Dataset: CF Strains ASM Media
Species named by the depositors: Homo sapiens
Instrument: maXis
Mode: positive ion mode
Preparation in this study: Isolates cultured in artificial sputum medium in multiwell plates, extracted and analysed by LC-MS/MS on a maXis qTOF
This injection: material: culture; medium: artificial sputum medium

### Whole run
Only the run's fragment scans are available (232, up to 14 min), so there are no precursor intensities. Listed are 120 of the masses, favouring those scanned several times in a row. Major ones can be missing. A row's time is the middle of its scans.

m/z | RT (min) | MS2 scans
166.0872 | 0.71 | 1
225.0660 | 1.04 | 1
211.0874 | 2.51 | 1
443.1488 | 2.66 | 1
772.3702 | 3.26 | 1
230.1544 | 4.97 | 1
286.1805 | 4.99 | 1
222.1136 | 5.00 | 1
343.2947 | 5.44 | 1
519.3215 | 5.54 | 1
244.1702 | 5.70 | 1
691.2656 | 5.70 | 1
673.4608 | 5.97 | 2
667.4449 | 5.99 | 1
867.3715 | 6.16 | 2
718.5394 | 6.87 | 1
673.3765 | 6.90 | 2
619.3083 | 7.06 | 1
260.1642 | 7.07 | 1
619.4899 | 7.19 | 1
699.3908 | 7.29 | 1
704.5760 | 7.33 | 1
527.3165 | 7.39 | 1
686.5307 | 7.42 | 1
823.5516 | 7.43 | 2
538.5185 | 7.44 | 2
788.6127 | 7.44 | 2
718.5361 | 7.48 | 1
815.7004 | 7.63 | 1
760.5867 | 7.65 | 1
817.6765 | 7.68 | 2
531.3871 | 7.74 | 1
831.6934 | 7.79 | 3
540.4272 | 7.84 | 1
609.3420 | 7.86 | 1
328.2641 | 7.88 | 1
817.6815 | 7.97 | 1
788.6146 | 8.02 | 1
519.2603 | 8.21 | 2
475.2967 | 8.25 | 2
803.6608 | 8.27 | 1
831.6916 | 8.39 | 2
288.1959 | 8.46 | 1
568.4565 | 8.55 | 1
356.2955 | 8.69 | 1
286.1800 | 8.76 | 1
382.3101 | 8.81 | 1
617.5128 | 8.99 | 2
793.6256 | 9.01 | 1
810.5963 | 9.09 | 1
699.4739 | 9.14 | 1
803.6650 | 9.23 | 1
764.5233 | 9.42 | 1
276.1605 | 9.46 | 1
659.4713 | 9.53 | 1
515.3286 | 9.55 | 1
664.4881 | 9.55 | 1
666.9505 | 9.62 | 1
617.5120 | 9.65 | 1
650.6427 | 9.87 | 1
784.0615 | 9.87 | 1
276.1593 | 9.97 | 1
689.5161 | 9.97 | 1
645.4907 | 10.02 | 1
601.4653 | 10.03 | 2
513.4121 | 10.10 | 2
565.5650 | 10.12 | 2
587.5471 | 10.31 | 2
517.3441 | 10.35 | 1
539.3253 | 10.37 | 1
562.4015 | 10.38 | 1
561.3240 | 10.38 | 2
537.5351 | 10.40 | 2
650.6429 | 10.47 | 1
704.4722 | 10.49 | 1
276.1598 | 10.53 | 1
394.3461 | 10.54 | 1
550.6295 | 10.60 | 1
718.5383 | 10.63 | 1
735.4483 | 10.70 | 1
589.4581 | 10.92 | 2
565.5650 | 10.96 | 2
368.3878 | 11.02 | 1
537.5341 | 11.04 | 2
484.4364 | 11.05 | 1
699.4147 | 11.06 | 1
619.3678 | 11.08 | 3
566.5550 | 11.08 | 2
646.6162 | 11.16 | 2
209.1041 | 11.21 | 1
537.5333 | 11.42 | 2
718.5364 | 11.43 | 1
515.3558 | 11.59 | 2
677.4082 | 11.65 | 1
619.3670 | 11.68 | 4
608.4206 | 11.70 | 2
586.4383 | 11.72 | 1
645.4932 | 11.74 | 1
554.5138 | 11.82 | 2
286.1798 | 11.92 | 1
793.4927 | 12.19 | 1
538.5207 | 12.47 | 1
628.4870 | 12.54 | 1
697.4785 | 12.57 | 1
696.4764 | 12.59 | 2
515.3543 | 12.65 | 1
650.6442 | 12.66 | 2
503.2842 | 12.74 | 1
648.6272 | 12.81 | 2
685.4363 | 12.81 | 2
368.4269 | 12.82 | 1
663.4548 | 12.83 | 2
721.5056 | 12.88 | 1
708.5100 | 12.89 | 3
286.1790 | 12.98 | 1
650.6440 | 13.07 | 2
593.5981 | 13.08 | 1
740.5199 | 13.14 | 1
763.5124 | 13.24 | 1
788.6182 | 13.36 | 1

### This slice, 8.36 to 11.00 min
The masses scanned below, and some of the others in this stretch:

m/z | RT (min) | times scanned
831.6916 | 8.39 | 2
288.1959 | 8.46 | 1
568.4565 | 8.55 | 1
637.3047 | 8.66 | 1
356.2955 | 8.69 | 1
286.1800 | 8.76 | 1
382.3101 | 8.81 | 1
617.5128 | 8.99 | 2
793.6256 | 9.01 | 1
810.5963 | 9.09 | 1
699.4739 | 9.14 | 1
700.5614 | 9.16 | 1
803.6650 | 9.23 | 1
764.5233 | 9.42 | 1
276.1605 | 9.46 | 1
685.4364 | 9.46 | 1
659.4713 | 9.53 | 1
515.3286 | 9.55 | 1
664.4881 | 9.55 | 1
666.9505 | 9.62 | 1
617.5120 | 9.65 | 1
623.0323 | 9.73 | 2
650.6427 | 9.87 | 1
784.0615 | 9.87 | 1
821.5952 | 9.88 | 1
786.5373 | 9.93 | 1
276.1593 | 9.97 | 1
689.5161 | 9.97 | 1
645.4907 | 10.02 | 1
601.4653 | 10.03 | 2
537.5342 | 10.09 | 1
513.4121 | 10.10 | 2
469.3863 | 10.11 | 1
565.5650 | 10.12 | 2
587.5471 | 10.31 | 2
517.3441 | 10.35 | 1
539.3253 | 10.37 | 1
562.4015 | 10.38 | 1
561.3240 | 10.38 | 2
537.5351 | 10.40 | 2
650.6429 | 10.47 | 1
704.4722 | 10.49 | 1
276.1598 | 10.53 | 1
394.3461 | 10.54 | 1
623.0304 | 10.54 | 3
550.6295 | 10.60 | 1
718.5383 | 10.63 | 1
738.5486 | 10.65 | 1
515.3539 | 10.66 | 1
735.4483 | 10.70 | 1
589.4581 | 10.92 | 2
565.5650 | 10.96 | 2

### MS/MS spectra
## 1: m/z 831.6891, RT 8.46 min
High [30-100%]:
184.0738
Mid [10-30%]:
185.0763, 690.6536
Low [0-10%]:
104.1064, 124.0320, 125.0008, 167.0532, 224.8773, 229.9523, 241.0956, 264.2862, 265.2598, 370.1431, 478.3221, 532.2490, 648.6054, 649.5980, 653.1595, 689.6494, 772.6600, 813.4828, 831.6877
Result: Best ion formula, uncertain: C47H96N2O7P+.
Peak assignments: 104.1064 C5H14NO+ | 125.0008 C2H6O4P+ | 184.0738 C5H15NO4P+ | 690.6536 C41H89NO4P+ | 772.6600 C45H91NO6P+ (loss of C2H5NO) | 831.6877 C47H96N2O7P+ precursor

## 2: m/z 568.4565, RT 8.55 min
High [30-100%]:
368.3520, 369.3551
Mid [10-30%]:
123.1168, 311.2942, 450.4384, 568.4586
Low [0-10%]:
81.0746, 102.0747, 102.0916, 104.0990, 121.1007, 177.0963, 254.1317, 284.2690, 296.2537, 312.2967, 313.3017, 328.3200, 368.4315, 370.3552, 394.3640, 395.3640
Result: C33H62NO6+; most likely C33H61NO6 as [M+H]+. No structure assigned. A better scan would help confirm this. (p = 0.82).
Peak assignments: 102.0916 C5H12NO+ | 121.1007 C9H13+ | 123.1168 C9H15+ | 311.2942 C20H39O2+ | 328.3200 C20H42NO2+ | 368.3520 C23H46NO2+ | 568.4586 C33H62NO6+ precursor
Chance of each structure for C33H61NO6 [M+H]+: CCCCCCCCCCCCCCCCCC(=O)OCCN1C(C)(C)CC(OC(=O)CCC(=O)O)CC1(C)C (in silico) (18%) | something else (82%)

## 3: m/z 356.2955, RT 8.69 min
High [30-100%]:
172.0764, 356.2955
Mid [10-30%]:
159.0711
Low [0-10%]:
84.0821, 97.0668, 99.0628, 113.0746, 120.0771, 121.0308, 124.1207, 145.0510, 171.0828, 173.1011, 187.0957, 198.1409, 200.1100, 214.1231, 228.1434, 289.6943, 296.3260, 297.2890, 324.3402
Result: Best ion formula, uncertain: C24H38NO+. A better scan would help confirm this.

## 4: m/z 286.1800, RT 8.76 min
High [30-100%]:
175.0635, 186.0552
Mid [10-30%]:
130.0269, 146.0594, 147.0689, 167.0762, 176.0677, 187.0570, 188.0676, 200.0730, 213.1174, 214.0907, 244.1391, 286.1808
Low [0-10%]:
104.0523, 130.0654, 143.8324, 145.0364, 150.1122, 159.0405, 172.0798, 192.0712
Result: C18H24NO2+; most likely C18H23NO2 as [M+H]+. No structure assigned. (p = 0.83).
Peak assignments: 130.0654 C9H8N+ | 146.0594 C9H8NO+ | 186.0552 C11H8NO2+ | 286.1808 C18H24NO2+ precursor
Chance of each structure for C18H23NO2 [M+H]+: 1-hydroxy-2-(non-1-en-1-yl)quinolin-4-one, CCCCCCCC=Cc1cc(=O)c2ccccc2n1O (20%) | 1-hydroxy-2-[(E)-non-2-enyl]quinolin-4-one, CCCCCCC=CCc1cc(=O)c2ccccc2n1O (6%) | something else (74%)

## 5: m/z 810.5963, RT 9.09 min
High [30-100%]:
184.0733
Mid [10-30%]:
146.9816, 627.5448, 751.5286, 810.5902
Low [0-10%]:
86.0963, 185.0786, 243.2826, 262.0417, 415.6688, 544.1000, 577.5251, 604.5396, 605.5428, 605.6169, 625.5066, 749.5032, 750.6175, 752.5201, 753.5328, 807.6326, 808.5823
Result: Likely the lipid PC 38:4 (C46H84NO8P, [M+H]+). (p = 0.77).
Peak assignments: 86.0963 C5H12N+ | 184.0733 C5H15NO4P+ | 604.5396 C35H75NO4P+ | 751.5286 C43H76O8P+ (loss of C3H9N) | 752.5201 C42H75NO8P+ (loss of C4H10)

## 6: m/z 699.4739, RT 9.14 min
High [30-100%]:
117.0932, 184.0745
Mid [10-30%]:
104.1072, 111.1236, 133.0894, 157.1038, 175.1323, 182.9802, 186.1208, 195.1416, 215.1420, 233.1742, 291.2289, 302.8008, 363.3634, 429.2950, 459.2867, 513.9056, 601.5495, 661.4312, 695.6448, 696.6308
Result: Best ion formula, uncertain: C37H68N2O8P+.
Peak assignments: 104.1072 C5H14NO+ | 175.1323 C9H19O3+ | 182.9802 C2H4N2O6P+ | 215.1420 C15H19O+ | 233.1742 C12H25O4+ | 291.2289 C14H31N2O4+ | 363.3634 C25H47O+

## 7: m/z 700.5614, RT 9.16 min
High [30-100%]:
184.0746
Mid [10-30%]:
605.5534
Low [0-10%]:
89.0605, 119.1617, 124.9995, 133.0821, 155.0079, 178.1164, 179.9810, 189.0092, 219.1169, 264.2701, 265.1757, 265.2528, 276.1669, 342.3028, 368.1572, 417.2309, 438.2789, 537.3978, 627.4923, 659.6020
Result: A weak lead: PC O-32:1, C40H80NO7P, [M+H-H2O]+. (p = 0.57).
Peak assignments: 124.9995 C2H6O4P+ | 219.1169 C17H15+ | 264.2701 C18H34N+ | 265.2528 C18H33O+ | 342.3028 C20H40NO3+

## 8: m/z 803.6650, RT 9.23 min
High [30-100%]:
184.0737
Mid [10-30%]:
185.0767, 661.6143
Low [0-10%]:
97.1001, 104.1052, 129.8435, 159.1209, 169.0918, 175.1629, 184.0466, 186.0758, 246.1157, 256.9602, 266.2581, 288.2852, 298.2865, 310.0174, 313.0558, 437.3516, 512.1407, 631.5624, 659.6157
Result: Likely the lipid SM 40:1;O3 (C45H91N2O7P, [M+H]+). (p = 0.71).
Peak assignments: 97.1001 C7H13+ | 184.0737 C5H15NO4P+

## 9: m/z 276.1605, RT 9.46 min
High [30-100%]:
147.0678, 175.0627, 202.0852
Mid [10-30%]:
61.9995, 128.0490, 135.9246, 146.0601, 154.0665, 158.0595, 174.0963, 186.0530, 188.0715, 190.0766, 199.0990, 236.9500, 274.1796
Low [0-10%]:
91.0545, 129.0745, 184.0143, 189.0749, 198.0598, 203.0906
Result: C16H22NO3+; most likely C16H21NO3 as [M+H]+. No structure assigned. (p = 0.82).
Peak assignments: 91.0545 C7H7+ | 128.0490 C9H6N+ | 146.0601 C9H8NO+ | 158.0595 C10H8NO+ | 188.0715 C11H10NO2+ (loss of C5H12O) | 202.0852 C12H12NO2+ (loss of C4H10O)
Chance of each structure for C16H21NO3 [M+H]+: 3-hydroxy-2-(7-hydroxyheptyl)-1H-quinolin-4-one, OCCCCCCCc1nc2ccccc2c(O)c1O (in silico) (10%) | something else (90%)

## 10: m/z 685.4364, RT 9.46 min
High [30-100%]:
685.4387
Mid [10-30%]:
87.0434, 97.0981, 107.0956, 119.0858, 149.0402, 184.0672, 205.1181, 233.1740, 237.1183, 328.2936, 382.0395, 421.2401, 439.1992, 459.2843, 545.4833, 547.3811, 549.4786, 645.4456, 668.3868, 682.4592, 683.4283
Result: Composition C42H63NaO4P+; not identified further. Another ion of the same compound would help confirm this.

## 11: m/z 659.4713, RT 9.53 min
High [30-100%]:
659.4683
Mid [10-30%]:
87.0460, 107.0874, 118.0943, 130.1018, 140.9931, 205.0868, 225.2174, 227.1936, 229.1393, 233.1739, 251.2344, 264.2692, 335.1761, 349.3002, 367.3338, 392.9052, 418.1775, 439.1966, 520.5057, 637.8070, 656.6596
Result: Best ion formula, uncertain: C34H68NaO10+. Another ion of the same compound would help confirm this. Some main peaks are unassigned, so the spectrum may be mixed.

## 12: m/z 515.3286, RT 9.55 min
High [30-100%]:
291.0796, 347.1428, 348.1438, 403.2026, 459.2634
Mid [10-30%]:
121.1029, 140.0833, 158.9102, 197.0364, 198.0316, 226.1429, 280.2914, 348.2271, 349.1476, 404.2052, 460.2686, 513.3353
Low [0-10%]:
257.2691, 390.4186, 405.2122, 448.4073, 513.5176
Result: C31H48O4P+; most likely C31H47O4P as [M+H]+. No structure assigned. (p = 0.84).
Peak assignments: 197.0364 C9H10O3P+ | 291.0796 C15H16O4P+ | 347.1428 C19H24O4P+ | 403.2026 C23H32O4P+ | 459.2634 C27H40O4P+ (loss of C4H8)
Chance of each structure for C31H47O4P [M+H]+: CC(=O)CP(=O)(Oc1ccc(C(C)(C)C)cc1C(C)(C)C)Oc1ccc(C(C)(C)C)cc1C(C)(C)C (in silico) (6%) | CC(C)(C)c1cc2c(c(C(C)(C)C)c1)OP(=O)(O)Oc1c(cc(C(C)(C)C)cc1C(C)(C)C)CCC2 (6%) | something else (88%)

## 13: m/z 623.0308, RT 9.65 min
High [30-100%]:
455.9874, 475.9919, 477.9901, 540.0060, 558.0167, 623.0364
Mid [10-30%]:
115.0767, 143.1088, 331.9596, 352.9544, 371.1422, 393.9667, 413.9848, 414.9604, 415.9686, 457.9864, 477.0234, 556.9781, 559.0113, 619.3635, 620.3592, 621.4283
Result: Losses from the precursor: CH2O2 + H2O to 559.0113. By mass alone: 115.0767 C6H11O2+.

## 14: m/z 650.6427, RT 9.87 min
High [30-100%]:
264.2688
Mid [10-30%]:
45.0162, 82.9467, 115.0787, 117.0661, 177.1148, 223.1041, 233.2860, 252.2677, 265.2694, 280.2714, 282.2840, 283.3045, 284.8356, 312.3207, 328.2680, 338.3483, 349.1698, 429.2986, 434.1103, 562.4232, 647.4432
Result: Likely the lipid Cer 42:1;O2 (C42H83NO3, [M+H]+). Some main peaks are unassigned, so the spectrum may be mixed.

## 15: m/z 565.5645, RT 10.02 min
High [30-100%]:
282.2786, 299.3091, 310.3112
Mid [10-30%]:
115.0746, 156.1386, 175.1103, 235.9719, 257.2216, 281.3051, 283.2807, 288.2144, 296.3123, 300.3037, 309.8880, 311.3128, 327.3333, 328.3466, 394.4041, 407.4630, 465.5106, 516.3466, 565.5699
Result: Tentatively N-[2-(hexadecanoylamino)ethyl]octadecanamide, CCCCCCCCCCCCCCCCCC(=O)NCCNC(=O)CCCCCCCCCCCCCCC or a related isomer (C36H72N2O2, [M+H]+). A better scan would help confirm this. (p = 0.66).
Peak assignments: 115.0746 C6H11O2+ | 156.1386 C9H18NO+ | 257.2216 C14H29N2O2+ | 282.2786 C18H36NO+ | 310.3112 C20H40NO+ | 394.4041 C26H52NO+ | 407.4630 C29H59+ | 465.5106 C31H65N2+ | 565.5699 C36H73N2O2+ precursor

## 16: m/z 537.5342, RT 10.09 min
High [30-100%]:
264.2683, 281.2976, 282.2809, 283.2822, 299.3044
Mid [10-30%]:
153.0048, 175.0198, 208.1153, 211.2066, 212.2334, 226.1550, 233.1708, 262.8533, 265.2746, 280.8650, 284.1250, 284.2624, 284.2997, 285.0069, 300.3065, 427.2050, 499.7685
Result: Best ion formula, uncertain: C34H69N2O2+. A better scan would help confirm this. Some main peaks are unassigned, so the spectrum may be mixed.

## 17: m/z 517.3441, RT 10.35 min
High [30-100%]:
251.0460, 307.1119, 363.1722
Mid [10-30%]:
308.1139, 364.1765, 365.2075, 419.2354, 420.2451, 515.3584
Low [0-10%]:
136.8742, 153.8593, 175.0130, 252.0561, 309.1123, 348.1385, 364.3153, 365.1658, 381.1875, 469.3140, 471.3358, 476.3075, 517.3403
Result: C31H50O4P+; most likely C31H49O4P as [M+H]+. No structure assigned. (p = 0.90). Class: Organic phosphoric acids and derivatives.
Peak assignments: 251.0460 C12H12O4P+ | 307.1119 C16H20O4P+ | 363.1722 C20H28O4P+ | 419.2354 C24H36O4P+ (loss of C7H14) | 517.3403 C31H50O4P+ precursor
Chance of each structure for C31H49O4P [M+H]+: CC(C)OP(=O)(Oc1ccc(C(C)(C)C)cc1C(C)(C)C)Oc1ccc(C(C)(C)C)cc1C(C)(C)C (in silico) (14%) | CCCOP(=O)(Oc1ccc(C(C)(C)C)cc1C(C)(C)C)Oc1ccc(C(C)(C)C)cc1C(C)(C)C (in silico) (6%) | something else (80%)

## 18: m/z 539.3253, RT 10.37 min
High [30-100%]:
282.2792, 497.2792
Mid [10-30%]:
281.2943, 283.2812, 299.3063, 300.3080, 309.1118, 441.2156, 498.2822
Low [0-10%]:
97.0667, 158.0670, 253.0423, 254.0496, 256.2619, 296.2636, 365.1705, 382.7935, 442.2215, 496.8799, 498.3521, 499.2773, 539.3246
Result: Comes out with scan 17, and together they fit one molecule, C31H49O4P, as [M+H]+ there and [M+Na]+ here. That would make the ion C31H49NaO4P+.

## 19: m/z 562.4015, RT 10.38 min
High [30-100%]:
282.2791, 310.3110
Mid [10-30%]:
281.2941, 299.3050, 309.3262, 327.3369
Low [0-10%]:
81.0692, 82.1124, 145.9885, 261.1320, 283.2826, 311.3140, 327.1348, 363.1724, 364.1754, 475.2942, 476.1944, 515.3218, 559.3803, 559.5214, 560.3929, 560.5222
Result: Best ion formula, uncertain: C33H57NO4P+. (p = 0.52).
Peak assignments: 282.2791 C18H36NO+ | 310.3110 C20H40NO+ | 363.1724 C20H28O4P+
Chance of each structure for C33H53O4P [M+NH4]+: bis(2,4-ditert-butylphenyl) pentyl phosphate, CCCCCOP(=O)(Oc1ccc(C(C)(C)C)cc1C(C)(C)C)Oc1ccc(C(C)(C)C)cc1C(C)(C)C (12%) | something else (88%)

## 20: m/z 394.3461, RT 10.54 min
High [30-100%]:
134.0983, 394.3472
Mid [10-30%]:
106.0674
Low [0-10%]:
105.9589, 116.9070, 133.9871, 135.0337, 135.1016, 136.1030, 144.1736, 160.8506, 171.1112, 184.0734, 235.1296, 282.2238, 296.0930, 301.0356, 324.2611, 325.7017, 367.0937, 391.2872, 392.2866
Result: C28H44N+; most likely C28H43N as [M+H]+. No structure assigned.

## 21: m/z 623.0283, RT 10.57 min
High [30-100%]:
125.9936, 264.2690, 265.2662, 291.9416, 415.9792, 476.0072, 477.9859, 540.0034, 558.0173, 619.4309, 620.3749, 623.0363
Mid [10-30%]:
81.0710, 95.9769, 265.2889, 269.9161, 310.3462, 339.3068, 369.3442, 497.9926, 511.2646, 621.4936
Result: By mass alone: 81.0710 C6H9+.

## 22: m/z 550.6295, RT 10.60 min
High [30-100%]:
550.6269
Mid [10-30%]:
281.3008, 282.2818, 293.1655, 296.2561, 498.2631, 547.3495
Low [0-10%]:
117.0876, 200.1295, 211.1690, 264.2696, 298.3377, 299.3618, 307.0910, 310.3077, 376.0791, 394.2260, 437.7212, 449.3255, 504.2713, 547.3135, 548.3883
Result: Best ion formula, uncertain: C38H80N+. A better scan would help confirm this.

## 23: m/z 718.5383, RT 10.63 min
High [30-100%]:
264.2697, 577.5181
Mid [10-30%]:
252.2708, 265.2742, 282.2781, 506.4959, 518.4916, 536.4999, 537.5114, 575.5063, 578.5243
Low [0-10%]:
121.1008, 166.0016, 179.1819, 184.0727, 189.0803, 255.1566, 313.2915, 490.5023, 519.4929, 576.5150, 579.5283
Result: Best ion formula, uncertain: C39H77NO8P+. (p = 0.81). Class: Glycerophospholipids.
Peak assignments: 121.1008 C9H13+ | 184.0727 C5H15NO4P+ | 252.2708 C17H34N+ | 264.2697 C18H34N+ | 282.2781 C18H36NO+ | 313.2915 C23H37+ | 490.5023 C33H64NO+ | 506.4959 C33H64NO2+ | 518.4916 C34H64NO2+ | 575.5063 C37H67O4+ | 577.5181 C37H69O4+

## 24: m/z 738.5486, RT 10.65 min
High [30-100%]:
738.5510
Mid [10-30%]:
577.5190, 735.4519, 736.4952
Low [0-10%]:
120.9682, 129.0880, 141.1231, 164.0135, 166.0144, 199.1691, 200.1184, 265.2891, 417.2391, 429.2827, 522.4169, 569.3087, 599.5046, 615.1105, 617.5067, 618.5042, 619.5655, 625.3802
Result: Composition C40H77NNaO9+; not identified further. Another ion of the same compound would help confirm this.

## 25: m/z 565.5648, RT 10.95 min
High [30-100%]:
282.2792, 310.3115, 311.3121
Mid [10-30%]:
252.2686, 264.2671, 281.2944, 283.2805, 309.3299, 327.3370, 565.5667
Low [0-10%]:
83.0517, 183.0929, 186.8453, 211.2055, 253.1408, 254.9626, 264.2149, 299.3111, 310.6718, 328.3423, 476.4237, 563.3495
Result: Best ion formula, uncertain: C36H73N2O2+. A better scan would help confirm this. (p = 0.80).
Peak assignments: 211.2055 C14H27O+ | 252.2686 C17H34N+ | 264.2671 C18H34N+ | 281.2944 C18H37N2+ | 282.2792 C18H36NO+ | 310.3115 C20H40NO+ | 327.3370 C20H43N2O+ | 565.5667 C36H73N2O2+ precursor
Chance of each structure for C36H72N2O2 [M+H]+: N-[2-(hexadecanoylamino)ethyl]octadecanamide, CCCCCCCCCCCCCCCCCC(=O)NCCNC(=O)CCCCCCCCCCCCCCC (15%) | N-[4-(hexadecanoylamino)butyl]hexadecanamide, CCCCCCCCCCCCCCCC(=O)NCCCCNC(=O)CCCCCCCCCCCCCCC (3%) | something else (82%)

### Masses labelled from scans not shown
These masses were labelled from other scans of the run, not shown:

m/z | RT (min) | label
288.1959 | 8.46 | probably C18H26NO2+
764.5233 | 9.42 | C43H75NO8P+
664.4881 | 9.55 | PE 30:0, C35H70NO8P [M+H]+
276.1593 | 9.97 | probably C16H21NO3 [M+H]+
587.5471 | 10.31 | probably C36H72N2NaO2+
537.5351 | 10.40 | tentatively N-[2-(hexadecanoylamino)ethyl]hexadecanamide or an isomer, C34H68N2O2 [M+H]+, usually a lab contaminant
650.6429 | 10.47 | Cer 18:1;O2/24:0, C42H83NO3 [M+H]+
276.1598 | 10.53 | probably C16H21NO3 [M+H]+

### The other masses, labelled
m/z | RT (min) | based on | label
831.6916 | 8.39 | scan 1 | tentatively C47H96N2O7P+
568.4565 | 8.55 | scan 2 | probably C33H61NO6 [M+H]+
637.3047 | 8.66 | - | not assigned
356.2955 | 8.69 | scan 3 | tentatively C24H38NO+
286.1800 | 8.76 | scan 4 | probably C18H23NO2 [M+H]+
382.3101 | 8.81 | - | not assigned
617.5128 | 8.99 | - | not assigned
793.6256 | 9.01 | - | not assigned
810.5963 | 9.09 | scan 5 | likely PC 38:4, C46H84NO8P [M+H]+
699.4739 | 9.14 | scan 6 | tentatively C37H68N2O8P+
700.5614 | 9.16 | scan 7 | tentatively PC O-32:1, C40H80NO7P [M+H-H2O]+
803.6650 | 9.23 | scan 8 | likely SM 40:1;O3, C45H91N2O7P [M+H]+
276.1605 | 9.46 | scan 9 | probably C16H21NO3 [M+H]+
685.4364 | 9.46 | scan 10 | probably C42H63NaO4P+
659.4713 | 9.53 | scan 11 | tentatively C34H68NaO10+ (the spectrum may be mixed)
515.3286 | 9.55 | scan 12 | probably C31H47O4P [M+H]+
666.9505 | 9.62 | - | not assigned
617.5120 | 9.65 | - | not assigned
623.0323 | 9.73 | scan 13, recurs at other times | not assigned (perhaps background, or a peak's tail)
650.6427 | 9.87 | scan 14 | likely Cer 42:1;O2, C42H83NO3 [M+H]+ (the spectrum may be mixed)
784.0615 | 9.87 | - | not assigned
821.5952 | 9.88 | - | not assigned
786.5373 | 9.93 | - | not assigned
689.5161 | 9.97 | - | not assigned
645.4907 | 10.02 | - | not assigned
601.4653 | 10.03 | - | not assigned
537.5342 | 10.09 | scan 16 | tentatively C34H69N2O2+ (the spectrum may be mixed)
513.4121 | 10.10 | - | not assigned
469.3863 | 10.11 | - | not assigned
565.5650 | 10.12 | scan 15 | tentatively N-[2-(hexadecanoylamino)ethyl]octadecanamide or an isomer, C36H72N2O2 [M+H]+, usually a lab contaminant
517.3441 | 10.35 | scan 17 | probably C31H49O4P [M+H]+
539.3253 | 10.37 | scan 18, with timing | probably [M+Na]+ of the molecule that gives 517.3441 (C31H49O4P)
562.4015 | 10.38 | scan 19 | tentatively C33H57NO4P+
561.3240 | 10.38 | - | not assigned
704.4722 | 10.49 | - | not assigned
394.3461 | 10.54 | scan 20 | probably C28H43N [M+H]+
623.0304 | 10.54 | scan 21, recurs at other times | not assigned (perhaps background, or a peak's tail)
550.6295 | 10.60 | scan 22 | tentatively C38H80N+
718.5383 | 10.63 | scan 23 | tentatively C39H77NO8P+
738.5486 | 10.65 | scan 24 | probably C40H77NNaO9+
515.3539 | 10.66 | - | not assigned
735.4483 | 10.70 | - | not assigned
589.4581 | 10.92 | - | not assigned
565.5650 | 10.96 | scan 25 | tentatively C36H73N2O2+

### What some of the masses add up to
- At 10.35 min, 2 masses probably come from one molecule, C31H49O4P: 517.3441 [M+H]+ and 539.3253 [M+Na]+.